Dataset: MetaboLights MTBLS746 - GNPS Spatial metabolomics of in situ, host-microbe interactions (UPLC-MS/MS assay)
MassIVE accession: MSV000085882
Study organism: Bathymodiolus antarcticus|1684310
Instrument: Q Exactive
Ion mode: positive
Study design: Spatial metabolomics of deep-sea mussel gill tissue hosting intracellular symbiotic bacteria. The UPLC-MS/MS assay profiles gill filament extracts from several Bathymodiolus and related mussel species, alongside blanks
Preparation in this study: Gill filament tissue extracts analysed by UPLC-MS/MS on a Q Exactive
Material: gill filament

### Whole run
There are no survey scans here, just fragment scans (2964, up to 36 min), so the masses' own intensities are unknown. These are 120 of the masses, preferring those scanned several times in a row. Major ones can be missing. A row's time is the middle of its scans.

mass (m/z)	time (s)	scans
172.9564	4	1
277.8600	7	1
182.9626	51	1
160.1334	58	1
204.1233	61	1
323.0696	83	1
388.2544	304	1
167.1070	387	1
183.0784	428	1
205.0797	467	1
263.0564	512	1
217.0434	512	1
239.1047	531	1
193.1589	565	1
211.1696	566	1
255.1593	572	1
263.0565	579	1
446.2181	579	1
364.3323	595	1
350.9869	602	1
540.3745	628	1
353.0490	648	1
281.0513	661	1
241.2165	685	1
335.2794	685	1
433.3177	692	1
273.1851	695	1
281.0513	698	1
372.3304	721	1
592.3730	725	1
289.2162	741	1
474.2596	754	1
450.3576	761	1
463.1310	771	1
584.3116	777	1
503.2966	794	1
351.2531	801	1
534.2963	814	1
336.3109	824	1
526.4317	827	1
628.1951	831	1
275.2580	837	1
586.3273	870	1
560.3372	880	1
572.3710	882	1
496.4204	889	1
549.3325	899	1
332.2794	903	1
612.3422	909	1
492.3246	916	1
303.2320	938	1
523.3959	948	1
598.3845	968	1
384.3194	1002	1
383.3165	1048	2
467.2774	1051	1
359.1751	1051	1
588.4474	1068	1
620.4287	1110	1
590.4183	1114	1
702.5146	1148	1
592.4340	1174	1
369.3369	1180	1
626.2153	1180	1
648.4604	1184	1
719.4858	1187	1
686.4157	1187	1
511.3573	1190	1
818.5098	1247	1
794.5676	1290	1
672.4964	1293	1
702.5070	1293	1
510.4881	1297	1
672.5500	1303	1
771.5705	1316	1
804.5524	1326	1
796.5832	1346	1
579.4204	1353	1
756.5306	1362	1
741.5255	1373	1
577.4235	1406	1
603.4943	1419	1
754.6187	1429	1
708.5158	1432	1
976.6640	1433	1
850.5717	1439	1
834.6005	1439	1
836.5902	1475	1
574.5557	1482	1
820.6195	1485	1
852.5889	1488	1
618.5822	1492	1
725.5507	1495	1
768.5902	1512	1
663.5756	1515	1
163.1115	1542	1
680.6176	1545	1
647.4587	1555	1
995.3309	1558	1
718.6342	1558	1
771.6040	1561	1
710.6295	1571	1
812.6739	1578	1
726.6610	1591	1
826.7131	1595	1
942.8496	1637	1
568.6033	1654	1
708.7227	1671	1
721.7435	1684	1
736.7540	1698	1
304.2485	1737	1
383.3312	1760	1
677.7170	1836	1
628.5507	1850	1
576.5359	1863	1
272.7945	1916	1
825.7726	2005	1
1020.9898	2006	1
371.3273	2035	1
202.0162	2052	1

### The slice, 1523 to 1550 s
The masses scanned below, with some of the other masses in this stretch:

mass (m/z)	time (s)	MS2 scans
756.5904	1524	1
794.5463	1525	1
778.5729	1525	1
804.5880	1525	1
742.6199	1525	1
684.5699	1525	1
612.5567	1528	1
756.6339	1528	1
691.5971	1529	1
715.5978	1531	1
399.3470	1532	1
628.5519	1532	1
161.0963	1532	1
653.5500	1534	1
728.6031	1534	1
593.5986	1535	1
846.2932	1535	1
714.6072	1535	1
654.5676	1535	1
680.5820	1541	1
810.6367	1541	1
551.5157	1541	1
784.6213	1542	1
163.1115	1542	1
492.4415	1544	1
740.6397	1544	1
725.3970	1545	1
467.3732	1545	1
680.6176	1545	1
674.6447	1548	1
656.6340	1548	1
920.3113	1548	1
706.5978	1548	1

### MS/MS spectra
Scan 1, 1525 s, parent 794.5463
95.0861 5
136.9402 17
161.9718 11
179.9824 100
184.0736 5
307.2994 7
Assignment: Likely the lipid PE O-38:3 (C43H82NO7P, [M+K]+). This ion alone may not settle the call. (p = 0.74).
Peaks: m/z 95.0861 C7H11+; m/z 161.9718 C2H6KNO3P+; m/z 179.9824 C2H8KNO4P+

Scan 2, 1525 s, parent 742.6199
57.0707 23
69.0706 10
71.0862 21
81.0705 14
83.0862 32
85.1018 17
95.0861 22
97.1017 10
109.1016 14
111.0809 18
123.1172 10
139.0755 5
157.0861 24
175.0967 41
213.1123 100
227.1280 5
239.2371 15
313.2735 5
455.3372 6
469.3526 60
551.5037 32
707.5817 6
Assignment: C43H84NO8+; most likely C43H80O8 as [M+NH4]+. No structure assigned. (p = 0.98). Class: Glycerolipids.
Peaks: m/z 57.0707 C4H9+; m/z 69.0706 C5H9+; m/z 71.0862 C5H11+; m/z 81.0705 C6H9+; m/z 83.0862 C6H11+; m/z 85.1018 C6H13+; m/z 95.0861 C7H11+; m/z 97.1017 C7H13+; m/z 109.1016 C8H13+; m/z 111.0809 C7H11O+; m/z 123.1172 C9H15+; m/z 139.0755 C8H11O2+; m/z 157.0861 C8H13O3+; m/z 175.0967 C8H15O4+; m/z 213.1123 C11H17O4+; m/z 227.1280 C12H19O4+; m/z 239.2371 C16H31O+; m/z 455.3372 C26H47O6+; m/z 469.3526 C27H49O6+; m/z 551.5037 C35H67O4+

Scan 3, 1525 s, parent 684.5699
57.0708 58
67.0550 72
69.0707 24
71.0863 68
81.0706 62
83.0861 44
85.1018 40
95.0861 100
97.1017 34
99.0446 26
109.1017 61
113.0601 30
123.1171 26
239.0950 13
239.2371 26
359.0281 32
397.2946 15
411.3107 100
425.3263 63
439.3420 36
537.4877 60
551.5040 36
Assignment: Best ion formula, uncertain: C42H79KNO3+. (p = 0.86). Class: Sphingolipids. This ion alone may not settle the call.
Peaks: m/z 57.0708 C4H9+; m/z 67.0550 C5H7+; m/z 69.0707 C5H9+; m/z 71.0863 C5H11+; m/z 81.0706 C6H9+; m/z 83.0861 C6H11+; m/z 85.1018 C6H13+; m/z 95.0861 C7H11+; m/z 97.1017 C7H13+; m/z 99.0446 C5H7O2+; m/z 109.1017 C8H13+; m/z 113.0601 C6H9O2+; m/z 123.1171 C9H15+; m/z 239.2371 C16H31O+

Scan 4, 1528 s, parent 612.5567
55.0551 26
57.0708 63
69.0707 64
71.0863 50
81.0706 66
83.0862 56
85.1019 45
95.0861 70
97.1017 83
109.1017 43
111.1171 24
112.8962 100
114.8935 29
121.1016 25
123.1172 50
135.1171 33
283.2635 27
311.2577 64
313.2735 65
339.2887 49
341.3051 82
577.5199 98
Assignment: Ion formula C37H74NO5+; adduct and structure open. (p = 1.00). Class: Glycerolipids.
Peaks: m/z 55.0551 C4H7+; m/z 57.0708 C4H9+; m/z 69.0707 C5H9+; m/z 71.0863 C5H11+; m/z 81.0706 C6H9+; m/z 83.0862 C6H11+; m/z 85.1019 C6H13+; m/z 95.0861 C7H11+; m/z 97.1017 C7H13+; m/z 109.1017 C8H13+; m/z 111.1171 C8H15+; m/z 121.1016 C9H13+; m/z 123.1172 C9H15+; m/z 135.1171 C10H15+; m/z 283.2635 C18H35O2+; m/z 577.5199 C37H69O4+ (H2O + NH3 lost)

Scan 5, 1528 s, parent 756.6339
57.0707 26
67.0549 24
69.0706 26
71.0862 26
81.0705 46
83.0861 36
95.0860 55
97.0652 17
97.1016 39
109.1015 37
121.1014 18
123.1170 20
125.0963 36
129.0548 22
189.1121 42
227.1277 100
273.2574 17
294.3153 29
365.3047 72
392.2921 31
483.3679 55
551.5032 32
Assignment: Best ion formula, uncertain: C44H86NO8+.
Peaks: m/z 57.0707 C4H9+; m/z 67.0549 C5H7+; m/z 69.0706 C5H9+; m/z 71.0862 C5H11+; m/z 81.0705 C6H9+; m/z 83.0861 C6H11+; m/z 95.0860 C7H11+; m/z 97.0652 C6H9O+; m/z 97.1016 C7H13+; m/z 109.1015 C8H13+; m/z 121.1014 C9H13+; m/z 123.1170 C9H15+; m/z 125.0963 C8H13O+; m/z 129.0548 C6H9O3+; m/z 189.1121 C9H17O4+; m/z 227.1277 C12H19O4+

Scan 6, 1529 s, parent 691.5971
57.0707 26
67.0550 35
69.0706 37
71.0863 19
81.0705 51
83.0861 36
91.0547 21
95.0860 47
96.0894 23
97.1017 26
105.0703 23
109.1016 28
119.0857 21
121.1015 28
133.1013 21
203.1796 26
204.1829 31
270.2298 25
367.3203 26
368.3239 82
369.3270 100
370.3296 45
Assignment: Low-mass fragments fit 133.1013 C10H13+, 121.1015 C9H13+, 119.0857 C9H11+, 109.1016 C8H13+, 105.0703 C8H9+, 97.1017 C7H13+, 95.0860 C7H11+, 91.0547 C7H7+, 83.0861 C6H11+, 81.0705 C6H9+, 71.0863 C5H11+, 69.0706 C5H9+, 67.0550 C5H7+. Possible markers: 91.0547 (benzyl or tropylium). No formula scored well. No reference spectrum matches.

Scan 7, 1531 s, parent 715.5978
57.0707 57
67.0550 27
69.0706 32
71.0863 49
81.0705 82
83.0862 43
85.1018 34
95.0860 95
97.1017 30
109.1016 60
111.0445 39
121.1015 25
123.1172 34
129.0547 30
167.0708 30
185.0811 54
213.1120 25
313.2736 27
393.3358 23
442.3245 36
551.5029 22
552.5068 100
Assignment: Low-mass fragments fit 129.0547 C6H9O3+, 123.1172 C9H15+, 121.1015 C9H13+, 111.0445 C6H7O2+, 109.1016 C8H13+, 97.1017 C7H13+, 95.0860 C7H11+, 85.1018 C6H13+, 83.0862 C6H11+, 81.0705 C6H9+, 71.0863 C5H11+, 69.0706 C5H9+, 67.0550 C5H7+. No formula scored well. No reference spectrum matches.

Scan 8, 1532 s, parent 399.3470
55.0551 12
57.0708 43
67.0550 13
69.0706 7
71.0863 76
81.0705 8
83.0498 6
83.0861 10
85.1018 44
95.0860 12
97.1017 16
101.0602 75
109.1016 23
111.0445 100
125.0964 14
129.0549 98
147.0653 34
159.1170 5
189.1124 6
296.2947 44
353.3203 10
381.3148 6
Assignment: C24H47O4+; most likely C24H46O4 as [M+H]+. No structure assigned. (p = 0.96). Class: Fatty Acyls.
Structure candidates for C24H46O4 [M+H]+, most likely first: 16% bis(7-methyloctyl) hexanedioate, CC(C)CCCCCCOC(=O)CCCCC(=O)OCCCCCCC(C)C; 3% dinonyl hexanedioate, CCCCCCCCCOC(=O)CCCCC(=O)OCCCCCCCCC; 81% other
Peaks: m/z 55.0551 C4H7+; m/z 57.0708 C4H9+; m/z 67.0550 C5H7+; m/z 69.0706 C5H9+; m/z 71.0863 C5H11+; m/z 81.0705 C6H9+; m/z 83.0498 C5H7O+; m/z 83.0861 C6H11+; m/z 85.1018 C6H13+; m/z 95.0860 C7H11+; m/z 97.1017 C7H13+; m/z 101.0602 C5H9O2+; m/z 109.1016 C8H13+; m/z 111.0445 C6H7O2+; m/z 125.0964 C8H13O+; m/z 129.0549 C6H9O3+; m/z 147.0653 C6H11O4+; m/z 159.1170 C12H15+; m/z 189.1124 C9H17O4+

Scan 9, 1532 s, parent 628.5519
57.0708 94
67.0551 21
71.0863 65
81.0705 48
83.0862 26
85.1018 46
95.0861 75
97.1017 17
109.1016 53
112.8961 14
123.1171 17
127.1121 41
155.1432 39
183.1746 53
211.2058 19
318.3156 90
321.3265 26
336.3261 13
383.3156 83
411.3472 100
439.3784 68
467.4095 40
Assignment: Ion formula C37H74NO6+; adduct and structure open. (p = 1.00).
Peaks: m/z 57.0708 C4H9+; m/z 67.0551 C5H7+; m/z 71.0863 C5H11+; m/z 81.0705 C6H9+; m/z 83.0862 C6H11+; m/z 85.1018 C6H13+; m/z 95.0861 C7H11+; m/z 97.1017 C7H13+; m/z 109.1016 C8H13+; m/z 123.1171 C9H15+; m/z 127.1121 C8H15O+; m/z 155.1432 C10H19O+; m/z 183.1746 C12H23O+; m/z 211.2058 C14H27O+; m/z 318.3156 C22H40N+; m/z 411.3472 C25H47O4+; m/z 439.3784 C27H51O4+

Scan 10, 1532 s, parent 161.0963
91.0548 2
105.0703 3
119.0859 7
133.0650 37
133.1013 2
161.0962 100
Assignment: Ion formula C11H13O+; adduct and structure open. (p = 1.00).
Peaks: m/z 91.0548 C7H7+ (C4H6O lost); m/z 105.0703 C8H9+ (C3H4O lost); m/z 119.0859 C9H11+ (C2H2O lost); m/z 133.0650 C9H9O+ (C2H4 lost); m/z 133.1013 C10H13+ (CO lost); m/z 161.0962 C11H13O+ precursor

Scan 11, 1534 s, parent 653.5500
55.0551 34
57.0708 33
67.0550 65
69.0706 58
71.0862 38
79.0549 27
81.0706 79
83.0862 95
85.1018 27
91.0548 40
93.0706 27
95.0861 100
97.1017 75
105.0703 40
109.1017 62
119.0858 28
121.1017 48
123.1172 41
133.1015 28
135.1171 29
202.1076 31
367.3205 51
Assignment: Low-mass fragments fit 135.1171 C10H15+, 133.1015 C10H13+, 123.1172 C9H15+, 121.1017 C9H13+, 119.0858 C9H11+, 109.1017 C8H13+, 105.0703 C8H9+, 97.1017 C7H13+, 95.0861 C7H11+, 93.0706 C7H9+, 91.0548 C7H7+, 85.1018 C6H13+, 83.0862 C6H11+, 81.0706 C6H9+, 79.0549 C6H7+, 71.0862 C5H11+, 69.0706 C5H9+, 67.0550 C5H7+. Possible markers: 91.0548 (benzyl or tropylium). No formula scored well. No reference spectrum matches.

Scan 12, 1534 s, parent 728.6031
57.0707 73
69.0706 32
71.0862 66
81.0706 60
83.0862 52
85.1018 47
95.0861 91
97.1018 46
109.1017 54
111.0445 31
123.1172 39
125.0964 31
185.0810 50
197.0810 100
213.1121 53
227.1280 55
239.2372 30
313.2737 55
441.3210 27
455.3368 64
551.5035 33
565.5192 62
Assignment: Best ion formula, uncertain: C42H82NO8+.
Peaks: m/z 57.0707 C4H9+; m/z 69.0706 C5H9+; m/z 71.0862 C5H11+; m/z 81.0706 C6H9+; m/z 83.0862 C6H11+; m/z 85.1018 C6H13+; m/z 95.0861 C7H11+; m/z 97.1018 C7H13+; m/z 109.1017 C8H13+; m/z 111.0445 C6H7O2+; m/z 123.1172 C9H15+; m/z 125.0964 C8H13O+; m/z 185.0810 C9H13O4+; m/z 197.0810 C10H13O4+; m/z 213.1121 C11H17O4+; m/z 227.1280 C12H19O4+; m/z 239.2372 C16H31O+; m/z 551.5035 C35H67O4+; m/z 565.5192 C36H69O4+

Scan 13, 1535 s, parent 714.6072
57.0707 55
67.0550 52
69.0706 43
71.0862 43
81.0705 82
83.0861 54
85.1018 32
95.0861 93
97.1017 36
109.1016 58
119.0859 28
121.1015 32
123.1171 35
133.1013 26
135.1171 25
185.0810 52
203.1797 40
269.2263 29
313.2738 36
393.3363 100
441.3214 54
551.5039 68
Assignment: Low-mass fragments fit 135.1171 C10H15+, 133.1013 C10H13+, 123.1171 C9H15+, 121.1015 C9H13+, 119.0859 C9H11+, 109.1016 C8H13+, 97.1017 C7H13+, 95.0861 C7H11+, 85.1018 C6H13+, 83.0861 C6H11+, 81.0705 C6H9+, 71.0862 C5H11+, 69.0706 C5H9+, 67.0550 C5H7+. No formula scored well. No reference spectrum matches.

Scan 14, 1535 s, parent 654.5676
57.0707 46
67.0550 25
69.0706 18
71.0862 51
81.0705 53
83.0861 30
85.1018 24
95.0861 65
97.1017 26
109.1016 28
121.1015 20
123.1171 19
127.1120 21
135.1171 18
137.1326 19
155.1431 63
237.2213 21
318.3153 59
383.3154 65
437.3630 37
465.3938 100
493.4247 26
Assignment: Level 3: TG 36:1 | C39H72O6 | [M+NH4]+. Sum composition; the individual chains are not resolved.
Peaks: m/z 57.0707 C4H9+; m/z 67.0550 C5H7+; m/z 69.0706 C5H9+; m/z 71.0862 C5H11+; m/z 81.0705 C6H9+; m/z 83.0861 C6H11+; m/z 85.1018 C6H13+; m/z 95.0861 C7H11+; m/z 97.1017 C7H13+; m/z 109.1016 C8H13+; m/z 121.1015 C9H13+; m/z 123.1171 C9H15+; m/z 127.1120 C8H15O+; m/z 135.1171 C10H15+; m/z 137.1326 C10H17+; m/z 155.1431 C10H19O+; m/z 237.2213 C16H29O+; m/z 437.3630 C27H49O4+

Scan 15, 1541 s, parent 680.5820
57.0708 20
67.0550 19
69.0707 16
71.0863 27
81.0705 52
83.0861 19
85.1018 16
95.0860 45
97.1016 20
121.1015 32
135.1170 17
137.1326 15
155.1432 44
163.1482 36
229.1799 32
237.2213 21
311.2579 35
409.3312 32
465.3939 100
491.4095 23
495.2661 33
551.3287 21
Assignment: [M+NH4]+ of TG 38:2, C41H74O6 (rule-based lipid annotation).
Peaks: m/z 57.0708 C4H9+; m/z 67.0550 C5H7+; m/z 69.0707 C5H9+; m/z 71.0863 C5H11+; m/z 81.0705 C6H9+; m/z 83.0861 C6H11+; m/z 85.1018 C6H13+; m/z 95.0860 C7H11+; m/z 97.1016 C7H13+; m/z 121.1015 C9H13+; m/z 135.1170 C10H15+; m/z 137.1326 C10H17+; m/z 155.1432 C10H19O+; m/z 163.1482 C12H19+; m/z 229.1799 C13H25O3+; m/z 237.2213 C16H29O+

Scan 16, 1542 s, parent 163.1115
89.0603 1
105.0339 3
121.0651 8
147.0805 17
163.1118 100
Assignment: C11H15O+; most likely C11H14O as [M+H]+. No structure assigned. (p = 0.93).
Structure candidates for C11H14O [M+H]+, most likely first: 37% 4'-Isopropylacetophenone, CC(=O)c1ccc(C(C)C)cc1; 6% 1-(4-propylphenyl)ethanone, CCCc1ccc(C(C)=O)cc1; 57% other
Peaks: m/z 105.0339 C7H5O+ (C4H10 lost); m/z 121.0651 C8H9O+ (C3H6 lost); m/z 147.0805 C10H11O+ (CH4 lost); m/z 163.1118 C11H15O+ precursor

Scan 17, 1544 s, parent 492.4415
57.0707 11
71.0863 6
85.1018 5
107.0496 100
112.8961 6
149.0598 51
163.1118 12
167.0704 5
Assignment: [M+NH4]+ of C31H54O3; a weak lead is octadecyl 3-(3-tert-butyl-4-hydroxyphenyl)propanoate, CCCCCCCCCCCCCCCCCCOC(=O)CCc1ccc(O)c(C(C)(C)C)c1 or something close to it. (p = 0.68). Class: Fatty Acyls.
Peaks: m/z 57.0707 C4H9+; m/z 71.0863 C5H11+; m/z 85.1018 C6H13+; m/z 107.0496 C7H7O+; m/z 149.0598 C9H9O2+; m/z 163.1118 C11H15O+; m/z 167.0704 C9H11O3+

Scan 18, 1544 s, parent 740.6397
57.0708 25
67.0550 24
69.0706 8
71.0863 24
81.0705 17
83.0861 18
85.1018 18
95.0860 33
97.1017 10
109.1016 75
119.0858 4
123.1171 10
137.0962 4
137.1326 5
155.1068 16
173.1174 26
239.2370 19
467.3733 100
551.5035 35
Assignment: Best ion formula, uncertain: C44H86NO7+.
Peaks: m/z 57.0708 C4H9+; m/z 67.0550 C5H7+; m/z 69.0706 C5H9+; m/z 71.0863 C5H11+; m/z 81.0705 C6H9+; m/z 83.0861 C6H11+; m/z 85.1018 C6H13+; m/z 95.0860 C7H11+; m/z 97.1017 C7H13+; m/z 109.1016 C8H13+; m/z 119.0858 C9H11+; m/z 123.1171 C9H15+; m/z 137.0962 C9H13O+; m/z 137.1326 C10H17+; m/z 155.1068 C9H15O2+; m/z 173.1174 C9H17O3+; m/z 239.2370 C16H31O+; m/z 467.3733 C28H51O5+; m/z 551.5035 C35H67O4+

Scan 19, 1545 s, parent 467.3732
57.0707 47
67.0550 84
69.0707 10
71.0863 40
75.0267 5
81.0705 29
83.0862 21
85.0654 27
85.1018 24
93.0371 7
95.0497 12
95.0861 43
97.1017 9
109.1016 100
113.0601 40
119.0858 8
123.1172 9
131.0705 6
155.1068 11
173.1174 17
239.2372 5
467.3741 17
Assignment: Best ion formula, uncertain: C28H51O5+. (p = 0.81).
Peaks: m/z 57.0707 C4H9+; m/z 67.0550 C5H7+; m/z 69.0707 C5H9+; m/z 71.0863 C5H11+; m/z 81.0705 C6H9+; m/z 83.0862 C6H11+; m/z 85.0654 C5H9O+; m/z 85.1018 C6H13+; m/z 95.0497 C6H7O+; m/z 95.0861 C7H11+; m/z 97.1017 C7H13+; m/z 109.1016 C8H13+; m/z 113.0601 C6H9O2+; m/z 119.0858 C9H11+; m/z 123.1172 C9H15+; m/z 131.0705 C6H11O3+; m/z 155.1068 C9H15O2+; m/z 173.1174 C9H17O3+; m/z 239.2372 C16H31O+; m/z 467.3741 C28H51O5+ precursor

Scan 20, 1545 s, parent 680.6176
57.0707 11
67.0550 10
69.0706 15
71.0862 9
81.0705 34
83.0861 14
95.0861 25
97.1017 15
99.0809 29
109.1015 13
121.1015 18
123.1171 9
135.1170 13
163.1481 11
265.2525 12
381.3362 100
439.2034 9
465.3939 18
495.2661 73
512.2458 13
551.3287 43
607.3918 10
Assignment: Best ion formula, uncertain: C42H82NO5+.

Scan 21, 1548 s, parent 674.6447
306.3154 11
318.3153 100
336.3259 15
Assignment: Best ion formula, uncertain: C44H84NO3+.

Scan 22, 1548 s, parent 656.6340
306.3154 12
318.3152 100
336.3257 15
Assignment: Best ion formula, uncertain: C44H82NO2+. This ion alone may not settle the call.

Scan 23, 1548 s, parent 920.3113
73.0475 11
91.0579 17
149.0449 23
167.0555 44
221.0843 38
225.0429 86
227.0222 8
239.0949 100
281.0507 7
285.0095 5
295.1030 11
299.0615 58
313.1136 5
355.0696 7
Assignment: Reads as siloxane background ion. (p = 0.95)

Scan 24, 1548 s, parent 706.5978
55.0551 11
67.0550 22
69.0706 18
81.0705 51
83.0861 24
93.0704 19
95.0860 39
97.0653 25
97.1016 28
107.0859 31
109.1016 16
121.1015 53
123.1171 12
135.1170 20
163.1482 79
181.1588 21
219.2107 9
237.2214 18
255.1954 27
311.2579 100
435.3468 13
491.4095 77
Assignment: triacylglycerol; TG 40:3; C43H76O6; [M+NH4]+.
Peaks: m/z 55.0551 C4H7+; m/z 67.0550 C5H7+; m/z 69.0706 C5H9+; m/z 81.0705 C6H9+; m/z 83.0861 C6H11+; m/z 93.0704 C7H9+; m/z 95.0860 C7H11+; m/z 97.0653 C6H9O+; m/z 97.1016 C7H13+; m/z 107.0859 C8H11+; m/z 109.1016 C8H13+; m/z 121.1015 C9H13+; m/z 123.1171 C9H15+; m/z 135.1170 C10H15+; m/z 163.1482 C12H19+; m/z 181.1588 C12H21O+; m/z 219.2107 C16H27+; m/z 237.2214 C16H29O+

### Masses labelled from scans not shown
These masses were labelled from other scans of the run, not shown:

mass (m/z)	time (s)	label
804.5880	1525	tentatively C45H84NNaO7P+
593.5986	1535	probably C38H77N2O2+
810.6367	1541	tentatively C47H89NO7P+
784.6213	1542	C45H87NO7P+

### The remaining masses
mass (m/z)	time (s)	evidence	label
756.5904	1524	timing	probably [M+H]+ of the molecule that gives 794.5463 (likely PE O-38:3)
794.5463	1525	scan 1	likely PE O-38:3, C43H82NO7P [M+K]+
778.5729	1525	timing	probably [M+Na]+ of the molecule that gives 794.5463 (likely PE O-38:3)
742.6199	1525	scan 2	probably C43H80O8 [M+NH4]+
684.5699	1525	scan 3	tentatively C42H79KNO3+
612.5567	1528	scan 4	C37H74NO5+
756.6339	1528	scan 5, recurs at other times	tentatively C44H86NO8+ (perhaps background, or a peak's tail)
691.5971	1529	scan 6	unknown
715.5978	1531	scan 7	unknown
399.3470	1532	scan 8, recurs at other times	probably C24H46O4 [M+H]+ (perhaps background, or a peak's tail)
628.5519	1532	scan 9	C37H74NO6+
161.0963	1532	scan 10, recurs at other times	C11H13O+ (perhaps background, or a peak's tail)
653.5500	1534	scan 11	unknown
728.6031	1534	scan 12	tentatively C42H82NO8+
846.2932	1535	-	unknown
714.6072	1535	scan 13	unknown
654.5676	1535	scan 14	TG 36:1, C39H72O6 [M+NH4]+
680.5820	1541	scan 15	TG 38:2, C41H74O6 [M+NH4]+
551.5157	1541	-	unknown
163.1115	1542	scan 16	probably C11H14O [M+H]+
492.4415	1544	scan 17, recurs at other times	tentatively octadecyl 3-(3-tert-butyl-4-hydroxyphenyl)propanoate or an isomer, C31H54O3 [M+NH4]+, usually a lab contaminant (perhaps background, or a peak's tail)
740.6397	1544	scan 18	tentatively C44H86NO7+
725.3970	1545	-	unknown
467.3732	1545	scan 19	tentatively C28H51O5+
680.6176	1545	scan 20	tentatively C42H82NO5+
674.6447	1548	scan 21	tentatively C44H84NO3+
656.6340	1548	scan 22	tentatively C44H82NO2+
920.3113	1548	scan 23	probably a siloxane background ion
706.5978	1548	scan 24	TG 40:3, C43H76O6 [M+NH4]+

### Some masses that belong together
- At 1525 s, 3 masses probably come from one molecule, likely PE O-38:3 (C43H82NO7P): 794.5463 [M+K]+, 756.5904 [M+H]+ and 778.5729 [M+Na]+.